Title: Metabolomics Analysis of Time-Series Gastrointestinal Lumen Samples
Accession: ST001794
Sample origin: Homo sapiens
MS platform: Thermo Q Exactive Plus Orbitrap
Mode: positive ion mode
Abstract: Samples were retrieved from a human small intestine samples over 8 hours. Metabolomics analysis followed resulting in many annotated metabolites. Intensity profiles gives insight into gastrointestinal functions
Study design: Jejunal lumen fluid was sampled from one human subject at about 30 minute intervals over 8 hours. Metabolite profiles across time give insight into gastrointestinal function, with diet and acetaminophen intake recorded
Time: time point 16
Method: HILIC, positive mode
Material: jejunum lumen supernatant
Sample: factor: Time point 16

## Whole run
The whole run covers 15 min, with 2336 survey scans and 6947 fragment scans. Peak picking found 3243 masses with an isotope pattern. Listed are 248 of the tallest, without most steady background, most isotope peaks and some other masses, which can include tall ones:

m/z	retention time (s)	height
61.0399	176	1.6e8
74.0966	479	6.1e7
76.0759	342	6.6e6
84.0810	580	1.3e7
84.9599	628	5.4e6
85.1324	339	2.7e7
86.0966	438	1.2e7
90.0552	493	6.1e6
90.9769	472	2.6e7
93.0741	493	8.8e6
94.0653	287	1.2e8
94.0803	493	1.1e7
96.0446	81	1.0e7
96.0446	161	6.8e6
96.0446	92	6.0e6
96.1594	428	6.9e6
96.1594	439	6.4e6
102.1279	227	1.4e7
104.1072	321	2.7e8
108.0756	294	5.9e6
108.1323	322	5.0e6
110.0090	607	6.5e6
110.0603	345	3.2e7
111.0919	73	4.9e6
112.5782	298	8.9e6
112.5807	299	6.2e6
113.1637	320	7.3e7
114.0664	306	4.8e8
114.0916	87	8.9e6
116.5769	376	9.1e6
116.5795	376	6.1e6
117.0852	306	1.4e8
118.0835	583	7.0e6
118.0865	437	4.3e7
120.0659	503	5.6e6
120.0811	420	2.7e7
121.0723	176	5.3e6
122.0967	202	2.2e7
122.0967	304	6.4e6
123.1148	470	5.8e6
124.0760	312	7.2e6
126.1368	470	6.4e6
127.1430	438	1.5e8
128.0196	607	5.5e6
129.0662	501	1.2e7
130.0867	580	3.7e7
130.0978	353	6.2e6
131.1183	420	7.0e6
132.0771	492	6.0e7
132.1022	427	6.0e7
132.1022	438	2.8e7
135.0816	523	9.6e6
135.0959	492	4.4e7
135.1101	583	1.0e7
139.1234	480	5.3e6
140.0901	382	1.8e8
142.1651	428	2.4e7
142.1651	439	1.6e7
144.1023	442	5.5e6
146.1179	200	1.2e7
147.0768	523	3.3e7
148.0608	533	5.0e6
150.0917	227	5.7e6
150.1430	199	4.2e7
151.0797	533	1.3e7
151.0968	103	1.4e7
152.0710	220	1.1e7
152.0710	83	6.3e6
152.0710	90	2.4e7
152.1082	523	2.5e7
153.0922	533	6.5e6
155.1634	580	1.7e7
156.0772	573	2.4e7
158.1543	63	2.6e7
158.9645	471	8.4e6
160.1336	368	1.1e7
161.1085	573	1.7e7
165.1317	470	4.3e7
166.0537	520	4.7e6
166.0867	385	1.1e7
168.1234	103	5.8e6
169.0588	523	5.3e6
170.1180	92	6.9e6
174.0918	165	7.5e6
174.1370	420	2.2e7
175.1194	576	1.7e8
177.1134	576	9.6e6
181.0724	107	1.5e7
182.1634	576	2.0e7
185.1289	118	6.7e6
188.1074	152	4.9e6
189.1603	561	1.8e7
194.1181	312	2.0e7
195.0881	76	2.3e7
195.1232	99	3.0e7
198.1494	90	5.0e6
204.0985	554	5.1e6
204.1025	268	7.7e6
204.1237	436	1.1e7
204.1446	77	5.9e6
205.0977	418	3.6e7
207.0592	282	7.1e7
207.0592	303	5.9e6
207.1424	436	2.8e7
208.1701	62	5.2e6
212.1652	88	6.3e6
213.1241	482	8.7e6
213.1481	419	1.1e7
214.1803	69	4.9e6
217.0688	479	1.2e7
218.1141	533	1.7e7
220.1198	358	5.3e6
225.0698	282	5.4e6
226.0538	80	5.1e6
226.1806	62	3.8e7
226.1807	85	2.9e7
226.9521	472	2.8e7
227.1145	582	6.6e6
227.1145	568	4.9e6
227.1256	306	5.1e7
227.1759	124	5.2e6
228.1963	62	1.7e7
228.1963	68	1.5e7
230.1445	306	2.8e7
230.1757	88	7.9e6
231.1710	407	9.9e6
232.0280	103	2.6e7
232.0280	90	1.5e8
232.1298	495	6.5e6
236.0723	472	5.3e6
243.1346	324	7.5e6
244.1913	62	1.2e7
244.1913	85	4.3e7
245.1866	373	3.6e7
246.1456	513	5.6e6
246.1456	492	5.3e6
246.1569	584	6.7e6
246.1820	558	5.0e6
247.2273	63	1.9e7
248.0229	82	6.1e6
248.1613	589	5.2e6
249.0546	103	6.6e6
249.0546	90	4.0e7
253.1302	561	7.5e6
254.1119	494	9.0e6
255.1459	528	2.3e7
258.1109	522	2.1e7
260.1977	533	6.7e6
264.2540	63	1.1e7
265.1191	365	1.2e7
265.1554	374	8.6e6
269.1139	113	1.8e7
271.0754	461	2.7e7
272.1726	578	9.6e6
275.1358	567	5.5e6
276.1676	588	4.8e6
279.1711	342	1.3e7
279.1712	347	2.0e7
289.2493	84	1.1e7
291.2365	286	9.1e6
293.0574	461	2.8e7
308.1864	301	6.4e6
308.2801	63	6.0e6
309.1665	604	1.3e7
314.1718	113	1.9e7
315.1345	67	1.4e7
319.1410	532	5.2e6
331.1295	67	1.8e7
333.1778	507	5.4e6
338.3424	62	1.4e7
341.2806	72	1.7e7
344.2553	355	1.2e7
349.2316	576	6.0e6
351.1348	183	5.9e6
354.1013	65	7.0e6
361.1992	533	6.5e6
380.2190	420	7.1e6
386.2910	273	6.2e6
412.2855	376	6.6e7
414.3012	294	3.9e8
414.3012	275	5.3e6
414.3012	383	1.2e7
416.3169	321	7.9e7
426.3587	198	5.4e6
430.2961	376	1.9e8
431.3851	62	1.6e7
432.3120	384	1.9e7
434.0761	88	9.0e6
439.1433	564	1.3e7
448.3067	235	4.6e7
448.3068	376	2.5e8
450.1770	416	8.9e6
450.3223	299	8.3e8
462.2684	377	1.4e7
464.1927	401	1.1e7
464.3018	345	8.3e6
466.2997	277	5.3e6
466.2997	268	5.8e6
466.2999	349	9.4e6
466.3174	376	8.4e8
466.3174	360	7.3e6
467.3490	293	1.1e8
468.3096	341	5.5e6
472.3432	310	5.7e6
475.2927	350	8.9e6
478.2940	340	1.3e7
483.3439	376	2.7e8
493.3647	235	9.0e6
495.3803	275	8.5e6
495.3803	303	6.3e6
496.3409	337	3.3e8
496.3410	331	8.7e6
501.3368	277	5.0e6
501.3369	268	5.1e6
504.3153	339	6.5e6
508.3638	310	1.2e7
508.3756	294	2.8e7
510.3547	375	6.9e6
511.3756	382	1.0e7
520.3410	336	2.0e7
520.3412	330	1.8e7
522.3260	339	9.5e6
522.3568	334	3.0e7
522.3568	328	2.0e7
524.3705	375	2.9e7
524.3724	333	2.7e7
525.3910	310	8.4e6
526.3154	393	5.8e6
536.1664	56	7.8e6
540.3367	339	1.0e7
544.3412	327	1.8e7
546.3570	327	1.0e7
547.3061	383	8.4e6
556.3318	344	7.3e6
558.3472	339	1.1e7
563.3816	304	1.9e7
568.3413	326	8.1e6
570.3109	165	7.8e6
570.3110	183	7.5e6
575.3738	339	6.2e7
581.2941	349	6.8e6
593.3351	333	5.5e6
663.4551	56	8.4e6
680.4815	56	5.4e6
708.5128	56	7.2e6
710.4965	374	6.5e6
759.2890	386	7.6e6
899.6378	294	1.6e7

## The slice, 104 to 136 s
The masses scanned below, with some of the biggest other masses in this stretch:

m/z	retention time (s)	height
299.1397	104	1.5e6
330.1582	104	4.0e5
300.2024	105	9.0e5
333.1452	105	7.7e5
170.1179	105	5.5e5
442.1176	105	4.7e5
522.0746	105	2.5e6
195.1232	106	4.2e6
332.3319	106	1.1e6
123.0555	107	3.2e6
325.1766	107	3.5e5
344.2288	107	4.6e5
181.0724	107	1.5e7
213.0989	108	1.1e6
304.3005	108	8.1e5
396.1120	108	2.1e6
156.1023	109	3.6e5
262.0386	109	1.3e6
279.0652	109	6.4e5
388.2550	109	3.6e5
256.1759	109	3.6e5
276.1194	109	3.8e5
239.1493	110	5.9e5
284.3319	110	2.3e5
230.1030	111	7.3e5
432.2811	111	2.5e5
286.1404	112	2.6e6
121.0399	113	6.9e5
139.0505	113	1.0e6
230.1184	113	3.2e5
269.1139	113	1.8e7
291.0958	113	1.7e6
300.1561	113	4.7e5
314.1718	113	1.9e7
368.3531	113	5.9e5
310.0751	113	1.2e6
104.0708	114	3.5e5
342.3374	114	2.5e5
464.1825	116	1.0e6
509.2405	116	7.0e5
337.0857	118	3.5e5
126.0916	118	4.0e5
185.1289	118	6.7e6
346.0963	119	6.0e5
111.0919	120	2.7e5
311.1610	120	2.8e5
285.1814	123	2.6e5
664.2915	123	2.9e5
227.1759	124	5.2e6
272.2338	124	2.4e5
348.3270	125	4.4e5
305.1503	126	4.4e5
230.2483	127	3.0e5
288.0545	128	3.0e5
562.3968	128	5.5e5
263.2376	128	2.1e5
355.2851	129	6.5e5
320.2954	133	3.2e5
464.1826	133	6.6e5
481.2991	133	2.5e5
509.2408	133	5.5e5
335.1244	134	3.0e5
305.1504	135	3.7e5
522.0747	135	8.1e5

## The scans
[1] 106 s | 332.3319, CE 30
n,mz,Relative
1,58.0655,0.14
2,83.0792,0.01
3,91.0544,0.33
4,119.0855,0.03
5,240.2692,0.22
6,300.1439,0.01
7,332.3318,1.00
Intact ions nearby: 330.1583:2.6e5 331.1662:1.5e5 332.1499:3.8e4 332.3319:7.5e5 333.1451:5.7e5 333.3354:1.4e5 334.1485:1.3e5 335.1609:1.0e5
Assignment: The ion is C23H42N+. Confidence 1.00.
Peak assignments: m/z 332.3318 C23H42N+ precursor; m/z 240.2692 C16H34N+ loss of C7H8; m/z 119.0855 C9H11+; m/z 91.0544 C7H7+; m/z 58.0655 C3H8N+

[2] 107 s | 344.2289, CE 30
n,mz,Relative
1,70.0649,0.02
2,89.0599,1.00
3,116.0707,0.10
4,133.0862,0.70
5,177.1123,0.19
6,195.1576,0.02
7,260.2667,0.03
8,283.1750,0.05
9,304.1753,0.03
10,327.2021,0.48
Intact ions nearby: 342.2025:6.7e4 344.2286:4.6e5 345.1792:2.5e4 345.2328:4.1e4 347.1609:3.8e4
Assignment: C14H30O8, seen as [M+NH4]+; assigned to heptaethylene glycol, OCCOCCOCCOCCOCCOCCOCCO. Confidence 0.95. Likely class: Organooxygen compounds.
Peak assignments: m/z 327.2021 C14H31O8+ loss of NH3; m/z 283.1750 C12H27O7+ (piece *OCCOCCOCCOCCOCCOCCO); m/z 177.1123 C8H17O4+ (piece *CCOCCOCCOCCO); m/z 133.0862 C6H13O3+ (piece *CCOCCOCCO); m/z 89.0599 C4H9O2+ (piece *CCOCCO)
Candidates for C14H30O8 [M+NH4]+, with the chance of each: heptaethylene glycol, OCCOCCOCCOCCOCCOCCOCCO 0.95; none of these 0.05

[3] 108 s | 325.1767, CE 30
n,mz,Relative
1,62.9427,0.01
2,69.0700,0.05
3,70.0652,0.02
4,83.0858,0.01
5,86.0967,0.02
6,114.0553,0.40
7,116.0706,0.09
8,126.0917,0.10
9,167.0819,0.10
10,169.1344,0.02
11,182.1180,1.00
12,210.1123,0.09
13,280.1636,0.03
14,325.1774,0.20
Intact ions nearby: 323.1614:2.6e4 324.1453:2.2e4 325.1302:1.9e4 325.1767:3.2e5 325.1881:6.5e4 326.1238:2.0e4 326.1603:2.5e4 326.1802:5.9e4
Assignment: Ion C16H25N2O5+; neutral C16H24N2O5, RDBE 6; structure open.
Peak assignments: m/z 325.1774 C16H25N2O5+ precursor; m/z 210.1123 C11H16NO3+ loss of C5H9NO2; m/z 182.1180 C10H16NO2+ loss of C6H9NO3; m/z 167.0819 C8H11N2O2+ loss of C8H14O3; m/z 126.0917 C7H12NO+ loss of C9H13NO4; m/z 116.0706 C5H10NO2+; m/z 114.0553 C5H8NO2+; m/z 69.0700 C5H9+

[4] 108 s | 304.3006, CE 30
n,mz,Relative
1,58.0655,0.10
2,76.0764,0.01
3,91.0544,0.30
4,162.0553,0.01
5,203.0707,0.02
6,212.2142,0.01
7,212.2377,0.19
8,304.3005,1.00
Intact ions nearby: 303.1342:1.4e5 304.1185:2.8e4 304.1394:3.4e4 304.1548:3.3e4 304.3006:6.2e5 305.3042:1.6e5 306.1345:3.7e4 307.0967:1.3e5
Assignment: The ion is C21H38N+. Confidence 1.00. Likely class: Benzene and substituted derivatives.
Peak assignments: m/z 304.3005 C21H38N+ precursor; m/z 212.2377 C14H30N+ loss of C7H8; m/z 91.0544 C7H7+; m/z 58.0655 C3H8N+

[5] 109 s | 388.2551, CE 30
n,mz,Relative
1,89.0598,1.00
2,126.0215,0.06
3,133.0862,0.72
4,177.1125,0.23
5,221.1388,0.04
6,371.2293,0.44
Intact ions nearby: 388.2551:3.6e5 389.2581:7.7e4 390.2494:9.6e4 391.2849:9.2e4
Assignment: C16H34O9, seen as [M+NH4]+; assigned to Octaethylene glycol, OCCOCCOCCOCCOCCOCCOCCOCCO. Confidence 0.92.
Peak assignments: m/z 371.2293 C16H35O9+ loss of NH3; m/z 177.1125 C8H17O4+ (piece *CCOCCOCCOCCO); m/z 133.0862 C6H13O3+ (piece *CCOCCOCCO); m/z 89.0598 C4H9O2+ (piece *CCOCCO)
Candidates for C16H34O9 [M+NH4]+, with the chance of each: Octaethylene glycol, OCCOCCOCCOCCOCCOCCOCCOCCO 0.92; none of these 0.08

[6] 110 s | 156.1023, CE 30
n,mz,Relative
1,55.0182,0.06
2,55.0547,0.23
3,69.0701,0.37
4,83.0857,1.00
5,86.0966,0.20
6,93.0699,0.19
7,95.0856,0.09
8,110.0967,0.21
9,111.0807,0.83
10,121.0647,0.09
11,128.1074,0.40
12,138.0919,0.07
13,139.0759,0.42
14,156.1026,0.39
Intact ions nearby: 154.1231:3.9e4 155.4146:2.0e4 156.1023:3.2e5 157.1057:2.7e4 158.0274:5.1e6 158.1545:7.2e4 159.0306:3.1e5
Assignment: The ion is C8H14NO2+. Confidence 1.00.
Peak assignments: m/z 156.1026 C8H14NO2+ precursor; m/z 139.0759 C8H11O2+ loss of NH3; m/z 138.0919 C8H12NO+ loss of H2O; m/z 128.1074 C7H14NO+ loss of CO; m/z 121.0647 C8H9O+ loss of H2O + NH3; m/z 111.0807 C7H11O+ loss of CH3NO; m/z 110.0967 C7H12N+ loss of CH2O2; m/z 95.0856 C7H11+ loss of CH3NO2; m/z 93.0699 C7H9+ loss of CH5NO2; m/z 86.0966 C5H12N+ loss of C3H2O2; m/z 83.0857 C6H11+ loss of C2H3NO2; m/z 69.0701 C5H9+ loss of C3H5NO2; m/z 55.0547 C4H7+ loss of C4H7NO2; m/z 55.0182 C3H3O+ loss of C5H11NO

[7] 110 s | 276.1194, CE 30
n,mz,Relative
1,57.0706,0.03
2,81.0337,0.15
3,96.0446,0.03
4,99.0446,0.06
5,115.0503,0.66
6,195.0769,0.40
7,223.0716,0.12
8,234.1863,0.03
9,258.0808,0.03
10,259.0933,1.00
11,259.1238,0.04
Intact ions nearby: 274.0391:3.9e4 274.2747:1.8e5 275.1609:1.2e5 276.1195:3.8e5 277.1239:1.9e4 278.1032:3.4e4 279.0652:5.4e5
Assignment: C10H18N3O6+; most likely C10H14N2O6 as [M+NH4]+. No structure assigned. Confidence 0.84.
Peak assignments: m/z 259.0933 C10H15N2O6+ loss of NH3; m/z 223.0716 C10H11N2O4+ loss of 2 H2O + NH3; m/z 195.0769 C9H11N2O3+; m/z 115.0503 C4H7N2O2+ loss of C6H11NO4; m/z 99.0446 C5H7O2+ loss of C5H11N3O4; m/z 81.0337 C5H5O+ loss of C5H13N3O5

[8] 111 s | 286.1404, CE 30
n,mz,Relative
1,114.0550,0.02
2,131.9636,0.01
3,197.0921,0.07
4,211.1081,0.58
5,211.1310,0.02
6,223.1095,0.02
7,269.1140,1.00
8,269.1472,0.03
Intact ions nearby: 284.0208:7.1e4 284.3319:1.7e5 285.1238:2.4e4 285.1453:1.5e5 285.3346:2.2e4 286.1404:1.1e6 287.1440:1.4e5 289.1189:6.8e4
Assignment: The ion is C12H20N3O5+. Confidence 0.97.
Peak assignments: m/z 269.1140 C12H17N2O5+ loss of NH3; m/z 211.1081 C10H15N2O3+ loss of C2H5NO2; m/z 197.0921 C9H13N2O3+ loss of C3H7NO2

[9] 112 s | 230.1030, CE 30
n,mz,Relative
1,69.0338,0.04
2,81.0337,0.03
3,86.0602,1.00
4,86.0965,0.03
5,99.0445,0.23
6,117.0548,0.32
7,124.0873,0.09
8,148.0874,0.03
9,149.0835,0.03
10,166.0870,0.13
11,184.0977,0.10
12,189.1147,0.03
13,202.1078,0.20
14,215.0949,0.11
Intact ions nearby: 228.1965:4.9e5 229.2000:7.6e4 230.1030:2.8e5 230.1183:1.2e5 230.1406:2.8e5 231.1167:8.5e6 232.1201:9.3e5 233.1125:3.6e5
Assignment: The ion is C10H16NO5+. Confidence 0.98.
Peak assignments: m/z 202.1078 C9H16NO4+ loss of CO; m/z 184.0977 C9H14NO3+ loss of CH2O2; m/z 166.0870 C9H12NO2+ loss of CH2O2 + H2O; m/z 117.0548 C5H9O3+ loss of C5H7NO2; m/z 99.0445 C5H7O2+ loss of C5H9NO3; m/z 86.0602 C4H8NO+ loss of C6H8O4

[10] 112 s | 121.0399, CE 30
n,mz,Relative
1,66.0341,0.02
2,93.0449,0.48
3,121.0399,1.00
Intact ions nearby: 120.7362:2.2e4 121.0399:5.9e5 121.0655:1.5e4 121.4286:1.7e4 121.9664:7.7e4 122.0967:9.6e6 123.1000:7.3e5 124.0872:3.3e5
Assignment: The ion is C6H5N2O+. Confidence 1.00.
Peak assignments: m/z 121.0399 C6H5N2O+ precursor; m/z 93.0449 C5H5N2+ loss of CO
Candidates for C6H4N2O [M+H]+, with the chance of each: 2-formylpyrrole-1-carbonitrile, N#Cn1cccc1C=O 0.04; pyrrolo[1,2-a]imidazol-5-one, O=C1C=Cc2nccn21 0.04; 5-formyl-1H-pyrrole-2-carbonitrile, N#Cc1ccc(C=O)[nH]1 0.04; none of these 0.88

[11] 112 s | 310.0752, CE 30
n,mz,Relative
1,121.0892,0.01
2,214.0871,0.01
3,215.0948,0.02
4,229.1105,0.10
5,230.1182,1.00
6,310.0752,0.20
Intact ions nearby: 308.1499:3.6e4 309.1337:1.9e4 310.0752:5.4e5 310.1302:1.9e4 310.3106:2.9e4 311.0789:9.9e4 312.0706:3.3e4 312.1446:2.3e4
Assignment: Formula only (level 4): C14H15NO5S, [M+H]+.
Peak assignments: m/z 310.0752 C14H16NO5S+ precursor; m/z 230.1182 C14H16NO2+ loss of SO3

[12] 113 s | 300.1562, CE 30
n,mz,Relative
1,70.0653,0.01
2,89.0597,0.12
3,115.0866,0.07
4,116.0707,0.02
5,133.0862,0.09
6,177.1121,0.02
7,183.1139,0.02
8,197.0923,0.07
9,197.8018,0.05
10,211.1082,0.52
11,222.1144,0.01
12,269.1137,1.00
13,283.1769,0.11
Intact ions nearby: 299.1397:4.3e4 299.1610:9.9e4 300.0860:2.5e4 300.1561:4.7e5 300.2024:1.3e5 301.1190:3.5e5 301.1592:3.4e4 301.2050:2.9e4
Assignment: Tentative composition C13H22N3O5+. Confidence 0.62.
Peak assignments: m/z 269.1137 C12H17N2O5+ loss of CH5N; m/z 211.1082 C10H15N2O3+ loss of C3H7NO2; m/z 197.0923 C9H13N2O3+ loss of C4H9NO2; m/z 133.0862 C6H13O3+ loss of C7H9N3O2; m/z 115.0866 C5H11N2O+ loss of C8H11NO4; m/z 89.0597 C4H9O2+

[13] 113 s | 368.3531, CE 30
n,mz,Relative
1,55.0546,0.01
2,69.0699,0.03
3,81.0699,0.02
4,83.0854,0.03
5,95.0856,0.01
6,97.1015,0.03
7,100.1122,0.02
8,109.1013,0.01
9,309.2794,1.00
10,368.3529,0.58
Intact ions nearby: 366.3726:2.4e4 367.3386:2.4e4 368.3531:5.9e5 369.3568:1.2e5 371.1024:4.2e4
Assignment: Tentatively the lipid FA 18:1 ester of choline (C23H46NO2, [M]+). Confidence 0.64.
Peak assignments: m/z 368.3529 C23H46NO2+ precursor; m/z 309.2794 C20H37O2+ loss of C3H9N

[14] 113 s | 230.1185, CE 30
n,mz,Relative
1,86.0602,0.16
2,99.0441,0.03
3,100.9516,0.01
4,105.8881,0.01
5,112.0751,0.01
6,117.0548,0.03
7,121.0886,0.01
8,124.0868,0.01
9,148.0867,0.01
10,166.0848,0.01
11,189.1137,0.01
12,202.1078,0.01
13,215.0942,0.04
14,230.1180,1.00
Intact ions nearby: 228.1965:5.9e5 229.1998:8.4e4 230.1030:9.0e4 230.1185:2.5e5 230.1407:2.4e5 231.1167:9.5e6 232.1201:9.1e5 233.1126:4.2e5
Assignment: Ranked ion formulas (unconfirmed): C14H16NO2+ 0.90. If right, neutral C14H15NO2, [M+H]+. Assuming C14H16NO2+: fragments: 112.0751 C6H10NO+, 99.0441 C5H7O2+, 86.0602 C4H8NO+. The spectrum may be mixed.

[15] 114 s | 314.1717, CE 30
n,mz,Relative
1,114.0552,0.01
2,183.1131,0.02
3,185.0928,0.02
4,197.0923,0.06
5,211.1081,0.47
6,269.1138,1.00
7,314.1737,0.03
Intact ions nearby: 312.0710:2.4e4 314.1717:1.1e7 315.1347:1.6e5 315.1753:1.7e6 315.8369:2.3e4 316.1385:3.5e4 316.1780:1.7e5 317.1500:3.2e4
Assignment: The ion is C14H24N3O5+. Confidence 0.95.
Peak assignments: m/z 314.1737 C14H24N3O5+ precursor; m/z 269.1138 C12H17N2O5+ loss of C2H7N; m/z 211.1081 C10H15N2O3+ loss of C4H9NO2; m/z 197.0923 C9H13N2O3+ loss of C5H11NO2

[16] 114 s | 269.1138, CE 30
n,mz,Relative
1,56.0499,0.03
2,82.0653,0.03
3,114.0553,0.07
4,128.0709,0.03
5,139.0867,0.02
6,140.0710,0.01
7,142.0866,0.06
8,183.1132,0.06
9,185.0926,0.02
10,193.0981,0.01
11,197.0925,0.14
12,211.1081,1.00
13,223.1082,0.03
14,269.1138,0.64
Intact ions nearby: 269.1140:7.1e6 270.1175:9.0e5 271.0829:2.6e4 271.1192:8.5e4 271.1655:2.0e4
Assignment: Elutes with scan 8, and together they fit one molecule, C12H16N2O5, as [M+NH4]+ there and [M+H]+ here. So this ion is probably C12H17N2O5+.
Peak assignments: m/z 269.1138 C12H17N2O5+ precursor; m/z 211.1081 C10H15N2O3+ loss of C2H2O2; m/z 197.0925 C9H13N2O3+ loss of C3H4O2; m/z 183.1132 C9H15N2O2+ loss of C3H2O3; m/z 142.0866 C7H12NO2+ loss of C5H5NO3; m/z 114.0553 C5H8NO2+ loss of C7H9NO3

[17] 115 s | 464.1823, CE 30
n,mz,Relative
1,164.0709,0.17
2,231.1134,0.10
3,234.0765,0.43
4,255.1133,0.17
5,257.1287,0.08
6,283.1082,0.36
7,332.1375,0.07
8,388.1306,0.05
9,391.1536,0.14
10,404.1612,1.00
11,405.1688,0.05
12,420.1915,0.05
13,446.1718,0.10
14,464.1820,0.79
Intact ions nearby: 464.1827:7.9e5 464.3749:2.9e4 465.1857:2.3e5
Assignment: C25H26N3O6+; most likely C25H25N3O6 as [M+H]+. No structure assigned. Confidence 0.97.
Peak assignments: m/z 464.1820 C25H26N3O6+ precursor; m/z 446.1718 C25H24N3O5+ loss of H2O; m/z 404.1612 C23H22N3O4+ loss of C2H4O2; m/z 391.1536 C22H21N3O4+•; m/z 388.1306 C22H18N3O4+ loss of C3H8O2; m/z 283.1082 C16H15N2O3+ loss of C9H11NO3; m/z 257.1287 C15H17N2O2+; m/z 255.1133 C15H15N2O2+; m/z 234.0765 C12H12NO4+; m/z 231.1134 C13H15N2O2+; m/z 164.0709 C9H10NO2+

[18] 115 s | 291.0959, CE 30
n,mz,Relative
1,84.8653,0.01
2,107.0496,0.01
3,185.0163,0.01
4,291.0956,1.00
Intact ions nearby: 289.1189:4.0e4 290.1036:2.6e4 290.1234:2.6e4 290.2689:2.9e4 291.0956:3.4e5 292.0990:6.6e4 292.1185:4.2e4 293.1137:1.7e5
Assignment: Comes out with scan 8, and the two masses fit one molecule, C12H16N2O5, as [M+NH4]+ there and [M+Na]+ here. The ion is then C12H16N2NaO5+.

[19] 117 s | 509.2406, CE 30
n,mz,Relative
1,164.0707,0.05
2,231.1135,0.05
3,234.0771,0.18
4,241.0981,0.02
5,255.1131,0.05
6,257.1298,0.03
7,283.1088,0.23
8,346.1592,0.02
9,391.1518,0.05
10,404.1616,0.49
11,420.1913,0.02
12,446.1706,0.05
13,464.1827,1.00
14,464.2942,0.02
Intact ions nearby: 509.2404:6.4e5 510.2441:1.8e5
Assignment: Tentative composition C27H33N4O6+. Confidence 0.50.
Peak assignments: m/z 464.1827 C25H26N3O6+ loss of C2H7N; m/z 404.1616 C23H22N3O4+ loss of C4H11NO2; m/z 283.1088 C16H15N2O3+; m/z 255.1131 C15H15N2O2+; m/z 234.0771 C12H12NO4+; m/z 231.1135 C13H15N2O2+; m/z 164.0707 C9H10NO2+

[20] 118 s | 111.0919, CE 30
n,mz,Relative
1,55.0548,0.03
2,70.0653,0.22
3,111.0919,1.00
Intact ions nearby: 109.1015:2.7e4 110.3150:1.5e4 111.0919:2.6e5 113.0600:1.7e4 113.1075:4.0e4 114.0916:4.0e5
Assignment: The ion is C6H11N2+. Confidence 1.00.
Peak assignments: m/z 111.0919 C6H11N2+ precursor; m/z 70.0653 C4H8N+ loss of C2H3N; m/z 55.0548 C4H7+ loss of C2H4N2

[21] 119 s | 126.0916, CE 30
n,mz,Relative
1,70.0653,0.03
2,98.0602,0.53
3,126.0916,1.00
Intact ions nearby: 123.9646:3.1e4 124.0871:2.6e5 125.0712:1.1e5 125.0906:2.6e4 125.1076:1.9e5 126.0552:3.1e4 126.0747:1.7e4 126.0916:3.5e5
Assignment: The ion is C7H12NO+. May be an in-source fragment. Confidence 1.00.
Peak assignments: m/z 126.0916 C7H12NO+ precursor; m/z 98.0602 C5H8NO+ loss of C2H4; m/z 70.0653 C4H8N+ loss of C3H4O

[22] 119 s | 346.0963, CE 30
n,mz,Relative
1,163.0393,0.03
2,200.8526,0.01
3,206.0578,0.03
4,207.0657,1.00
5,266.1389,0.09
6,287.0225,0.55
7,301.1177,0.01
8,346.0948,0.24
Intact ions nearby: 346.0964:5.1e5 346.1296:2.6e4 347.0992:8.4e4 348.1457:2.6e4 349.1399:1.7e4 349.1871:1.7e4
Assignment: C14H20NO7S+; most likely C14H20NO7S as [M]+. No structure assigned. Confidence 0.74.
Peak assignments: m/z 346.0948 C14H20NO7S+ precursor; m/z 287.0225 C11H11O7S+ loss of C3H9N; m/z 266.1389 C14H20NO4+ loss of SO3; m/z 207.0657 C11H11O4+ loss of C3H9NO3S
Candidates for C14H20NO7S [M]+, with the chance of each: C[N+](C)(C)CCOC(=O)C=Cc1ccc(O)c(OS(=O)(=O)O)c1 (in silico) 0.05; C[N+](C)(C)CCOC(=O)C=Cc1ccc(OS(=O)(=O)O)c(O)c1 (in silico) 0.05; none of these 0.90

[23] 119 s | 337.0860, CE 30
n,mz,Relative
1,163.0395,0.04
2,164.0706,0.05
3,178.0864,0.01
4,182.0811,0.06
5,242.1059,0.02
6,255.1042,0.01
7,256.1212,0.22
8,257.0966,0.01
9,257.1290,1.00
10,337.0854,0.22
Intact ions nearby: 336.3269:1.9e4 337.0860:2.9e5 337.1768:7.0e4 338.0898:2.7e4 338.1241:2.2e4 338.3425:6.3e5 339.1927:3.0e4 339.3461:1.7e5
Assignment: Losses from the precursor: SO3 to 257.1290. Ranked ion formulas (unconfirmed): C15H17N2O5S+ 0.88. If right, neutral C15H16N2O5S, [M+H]+. Assuming C15H17N2O5S+: fragments: 257.1290 C15H17N2O2+, 182.0811 C9H12NO3+, 164.0706 C9H10NO2+.

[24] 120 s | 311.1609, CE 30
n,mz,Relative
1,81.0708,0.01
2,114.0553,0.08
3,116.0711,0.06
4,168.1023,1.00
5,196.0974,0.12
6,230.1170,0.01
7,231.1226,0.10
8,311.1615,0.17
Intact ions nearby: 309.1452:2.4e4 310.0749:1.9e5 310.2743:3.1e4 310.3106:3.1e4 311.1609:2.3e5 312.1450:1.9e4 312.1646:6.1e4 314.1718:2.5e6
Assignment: C15H23N2O5+; most likely C15H22N2O5 as [M+H]+. No structure assigned. Confidence 0.88. Likely class: Carboxylic acids and derivatives.
Peak assignments: m/z 311.1615 C15H23N2O5+ precursor; m/z 231.1226 C11H19O5+ loss of C4H4N2; m/z 196.0974 C10H14NO3+ loss of C5H9NO2; m/z 168.1023 C9H14NO2+ loss of C6H9NO3; m/z 116.0711 C5H10NO2+ loss of C10H13NO3; m/z 114.0553 C5H8NO2+ loss of C10H15NO3

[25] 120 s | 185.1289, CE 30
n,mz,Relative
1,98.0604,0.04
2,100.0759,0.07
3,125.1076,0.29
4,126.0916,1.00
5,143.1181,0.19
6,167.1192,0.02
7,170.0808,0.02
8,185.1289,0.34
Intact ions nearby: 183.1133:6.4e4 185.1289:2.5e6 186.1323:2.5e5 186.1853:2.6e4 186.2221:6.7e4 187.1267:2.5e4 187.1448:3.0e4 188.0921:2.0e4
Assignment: The ion is C9H17N2O2+. Confidence 1.00.
Peak assignments: m/z 185.1289 C9H17N2O2+ precursor; m/z 143.1181 C7H15N2O+ loss of C2H2O; m/z 126.0916 C7H12NO+ loss of C2H5NO; m/z 125.1076 C7H13N2+ loss of C2H4O2; m/z 100.0759 C5H10NO+ loss of C4H7NO

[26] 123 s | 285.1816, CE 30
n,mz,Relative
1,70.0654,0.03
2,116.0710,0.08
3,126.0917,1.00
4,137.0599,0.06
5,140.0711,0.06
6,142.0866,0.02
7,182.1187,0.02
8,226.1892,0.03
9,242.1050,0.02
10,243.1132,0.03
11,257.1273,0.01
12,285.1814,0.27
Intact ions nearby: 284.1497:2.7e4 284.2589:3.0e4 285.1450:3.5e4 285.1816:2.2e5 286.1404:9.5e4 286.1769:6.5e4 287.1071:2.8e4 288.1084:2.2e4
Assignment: The ion is C14H25N2O4+. Confidence 0.97.
Peak assignments: m/z 285.1814 C14H25N2O4+ precursor; m/z 140.0711 C7H10NO2+ loss of C7H15NO2; m/z 137.0599 C8H9O2+ loss of C6H16N2O2; m/z 126.0917 C7H12NO+ loss of C7H13NO3; m/z 116.0710 C5H10NO2+ loss of C9H15NO2

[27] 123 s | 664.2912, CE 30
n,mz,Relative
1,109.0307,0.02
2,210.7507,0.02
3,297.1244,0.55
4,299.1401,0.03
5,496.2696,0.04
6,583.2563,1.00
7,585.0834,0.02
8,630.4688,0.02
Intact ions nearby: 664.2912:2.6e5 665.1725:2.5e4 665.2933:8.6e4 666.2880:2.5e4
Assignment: Ranked ion formulas (unconfirmed): C32H46N3O10S+ 0.24.

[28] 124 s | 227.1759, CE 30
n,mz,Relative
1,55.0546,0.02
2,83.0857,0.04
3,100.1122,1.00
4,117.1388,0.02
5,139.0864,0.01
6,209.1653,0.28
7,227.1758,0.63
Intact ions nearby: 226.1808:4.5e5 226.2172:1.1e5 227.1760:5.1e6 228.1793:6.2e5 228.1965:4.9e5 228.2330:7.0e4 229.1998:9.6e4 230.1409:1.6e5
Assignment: The ion is C12H23N2O2+. Confidence 1.00.
Peak assignments: m/z 227.1758 C12H23N2O2+ precursor; m/z 209.1653 C12H21N2O+ loss of H2O; m/z 100.1122 C6H14N+ loss of C6H9NO2; m/z 83.0857 C6H11+ loss of C6H12N2O2

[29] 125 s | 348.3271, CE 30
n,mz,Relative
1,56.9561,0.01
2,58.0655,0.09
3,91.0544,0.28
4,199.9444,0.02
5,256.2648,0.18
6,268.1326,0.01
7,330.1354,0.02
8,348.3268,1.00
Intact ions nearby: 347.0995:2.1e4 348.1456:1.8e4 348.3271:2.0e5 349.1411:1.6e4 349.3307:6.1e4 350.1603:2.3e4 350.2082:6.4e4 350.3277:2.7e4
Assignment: The ion is C23H42NO+. Confidence 1.00. Likely class: Benzene and substituted derivatives.
Peak assignments: m/z 348.3268 C23H42NO+ precursor; m/z 256.2648 C16H34NO+ loss of C7H8; m/z 91.0544 C7H7+; m/z 58.0655 C3H8N+

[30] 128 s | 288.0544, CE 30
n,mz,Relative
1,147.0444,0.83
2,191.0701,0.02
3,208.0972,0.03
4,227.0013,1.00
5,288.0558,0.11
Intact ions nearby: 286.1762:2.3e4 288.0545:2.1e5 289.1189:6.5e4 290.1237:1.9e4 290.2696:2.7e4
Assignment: Tentative composition C11H14NO6S+. Confidence 0.88.
Peak assignments: m/z 288.0558 C11H14NO6S+ precursor; m/z 227.0013 C9H7O5S+ loss of C2H7NO; m/z 147.0444 C9H7O2+ loss of C2H7NO4S

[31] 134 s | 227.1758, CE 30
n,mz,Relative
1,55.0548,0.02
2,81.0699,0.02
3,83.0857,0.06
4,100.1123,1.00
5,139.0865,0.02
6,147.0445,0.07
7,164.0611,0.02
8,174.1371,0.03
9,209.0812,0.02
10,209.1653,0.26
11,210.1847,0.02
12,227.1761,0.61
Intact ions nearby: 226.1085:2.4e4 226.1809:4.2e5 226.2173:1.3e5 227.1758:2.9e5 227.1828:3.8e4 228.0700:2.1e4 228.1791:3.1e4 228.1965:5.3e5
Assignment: The ion is C12H23N2O2+. Confidence 1.00.
Peak assignments: m/z 227.1761 C12H23N2O2+ precursor; m/z 209.1653 C12H21N2O+ loss of H2O; m/z 100.1123 C6H14N+ loss of C6H9NO2; m/z 83.0857 C6H11+ loss of C6H12N2O2

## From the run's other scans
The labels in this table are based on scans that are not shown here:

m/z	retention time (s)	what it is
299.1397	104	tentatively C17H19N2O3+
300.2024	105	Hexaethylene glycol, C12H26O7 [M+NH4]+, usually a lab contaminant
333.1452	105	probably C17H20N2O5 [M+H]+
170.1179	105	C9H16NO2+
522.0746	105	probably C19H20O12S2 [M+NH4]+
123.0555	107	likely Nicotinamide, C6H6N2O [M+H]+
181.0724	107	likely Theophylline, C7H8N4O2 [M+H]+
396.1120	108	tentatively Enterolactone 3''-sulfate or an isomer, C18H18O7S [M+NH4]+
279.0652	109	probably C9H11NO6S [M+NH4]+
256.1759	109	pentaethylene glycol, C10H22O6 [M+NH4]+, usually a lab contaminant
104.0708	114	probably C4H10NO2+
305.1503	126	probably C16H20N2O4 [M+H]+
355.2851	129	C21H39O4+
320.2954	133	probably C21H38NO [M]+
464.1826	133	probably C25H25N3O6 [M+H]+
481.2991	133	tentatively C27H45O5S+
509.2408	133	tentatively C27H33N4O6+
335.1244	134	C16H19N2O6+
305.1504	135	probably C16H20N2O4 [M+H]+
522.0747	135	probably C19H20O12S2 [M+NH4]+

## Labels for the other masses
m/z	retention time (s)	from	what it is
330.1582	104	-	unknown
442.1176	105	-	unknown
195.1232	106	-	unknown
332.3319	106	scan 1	C23H42N+
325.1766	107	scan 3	C16H25N2O5+
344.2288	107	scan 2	heptaethylene glycol, C14H30O8 [M+NH4]+, usually a lab contaminant
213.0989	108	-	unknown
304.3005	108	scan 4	C21H38N+
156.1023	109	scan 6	C8H14NO2+
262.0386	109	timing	probably [M+H]+ of the molecule that gives 279.0652 (C9H11NO6S)
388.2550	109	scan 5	Octaethylene glycol, C16H34O9 [M+NH4]+, usually a lab contaminant
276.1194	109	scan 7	probably C10H14N2O6 [M+NH4]+
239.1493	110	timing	probably [M+H]+ of the molecule that gives 256.1759 (pentaethylene glycol), usually a lab contaminant
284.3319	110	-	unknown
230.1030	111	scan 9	C10H16NO5+
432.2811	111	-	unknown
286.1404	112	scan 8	C12H20N3O5+, which with 291.0958 fits [M+NH4]+ of C12H16N2O5
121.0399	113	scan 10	C6H5N2O+
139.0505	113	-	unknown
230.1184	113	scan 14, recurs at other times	unknown (perhaps background, or a peak's tail)
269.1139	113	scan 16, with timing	C12H17N2O5+, probably an in-source fragment of the molecule that gives 314.1718 (C14H24N3O5+)
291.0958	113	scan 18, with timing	probably [M+Na]+ of the molecule that gives 286.1404 (C12H16N2O5)
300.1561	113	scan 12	tentatively C13H22N3O5+
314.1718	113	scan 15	C14H24N3O5+
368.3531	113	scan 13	tentatively FA 18:1 ester of choline, C23H46NO2 [M]+
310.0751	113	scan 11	probably C14H15NO5S [M+H]+
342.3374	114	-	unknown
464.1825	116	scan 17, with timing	C25H26N3O6+, probably an in-source fragment of the molecule that gives 509.2405 (tentatively C27H33N4O6+)
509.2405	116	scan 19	tentatively C27H33N4O6+
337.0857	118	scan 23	unknown
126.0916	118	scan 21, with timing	C7H12NO+, probably an in-source fragment of the molecule that gives 185.1289 (C9H17N2O2+)
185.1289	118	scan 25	C9H17N2O2+
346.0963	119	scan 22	probably C14H20NO7S [M]+
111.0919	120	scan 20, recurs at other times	C6H11N2+ (perhaps background, or a peak's tail)
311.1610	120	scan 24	probably C15H22N2O5 [M+H]+
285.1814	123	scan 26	C14H25N2O4+
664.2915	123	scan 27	unknown
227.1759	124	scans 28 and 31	C12H23N2O2+
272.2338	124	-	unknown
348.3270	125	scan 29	C23H42NO+
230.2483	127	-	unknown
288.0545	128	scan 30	tentatively C11H14NO6S+
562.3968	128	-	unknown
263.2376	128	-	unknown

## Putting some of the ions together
- At 109 s, 2 masses probably come from one molecule, C9H11NO6S: 279.0652 [M+NH4]+ and 262.0386 [M+H]+.
- At 109 s, 2 masses probably come from one molecule, pentaethylene glycol (C10H22O6), usually a lab contaminant: 256.1759 [M+NH4]+ and 239.1493 [M+H]+.
- At 112 s, 2 masses probably come from one molecule, C12H16N2O5: 286.1404 [M+NH4]+ and 291.0958 [M+Na]+.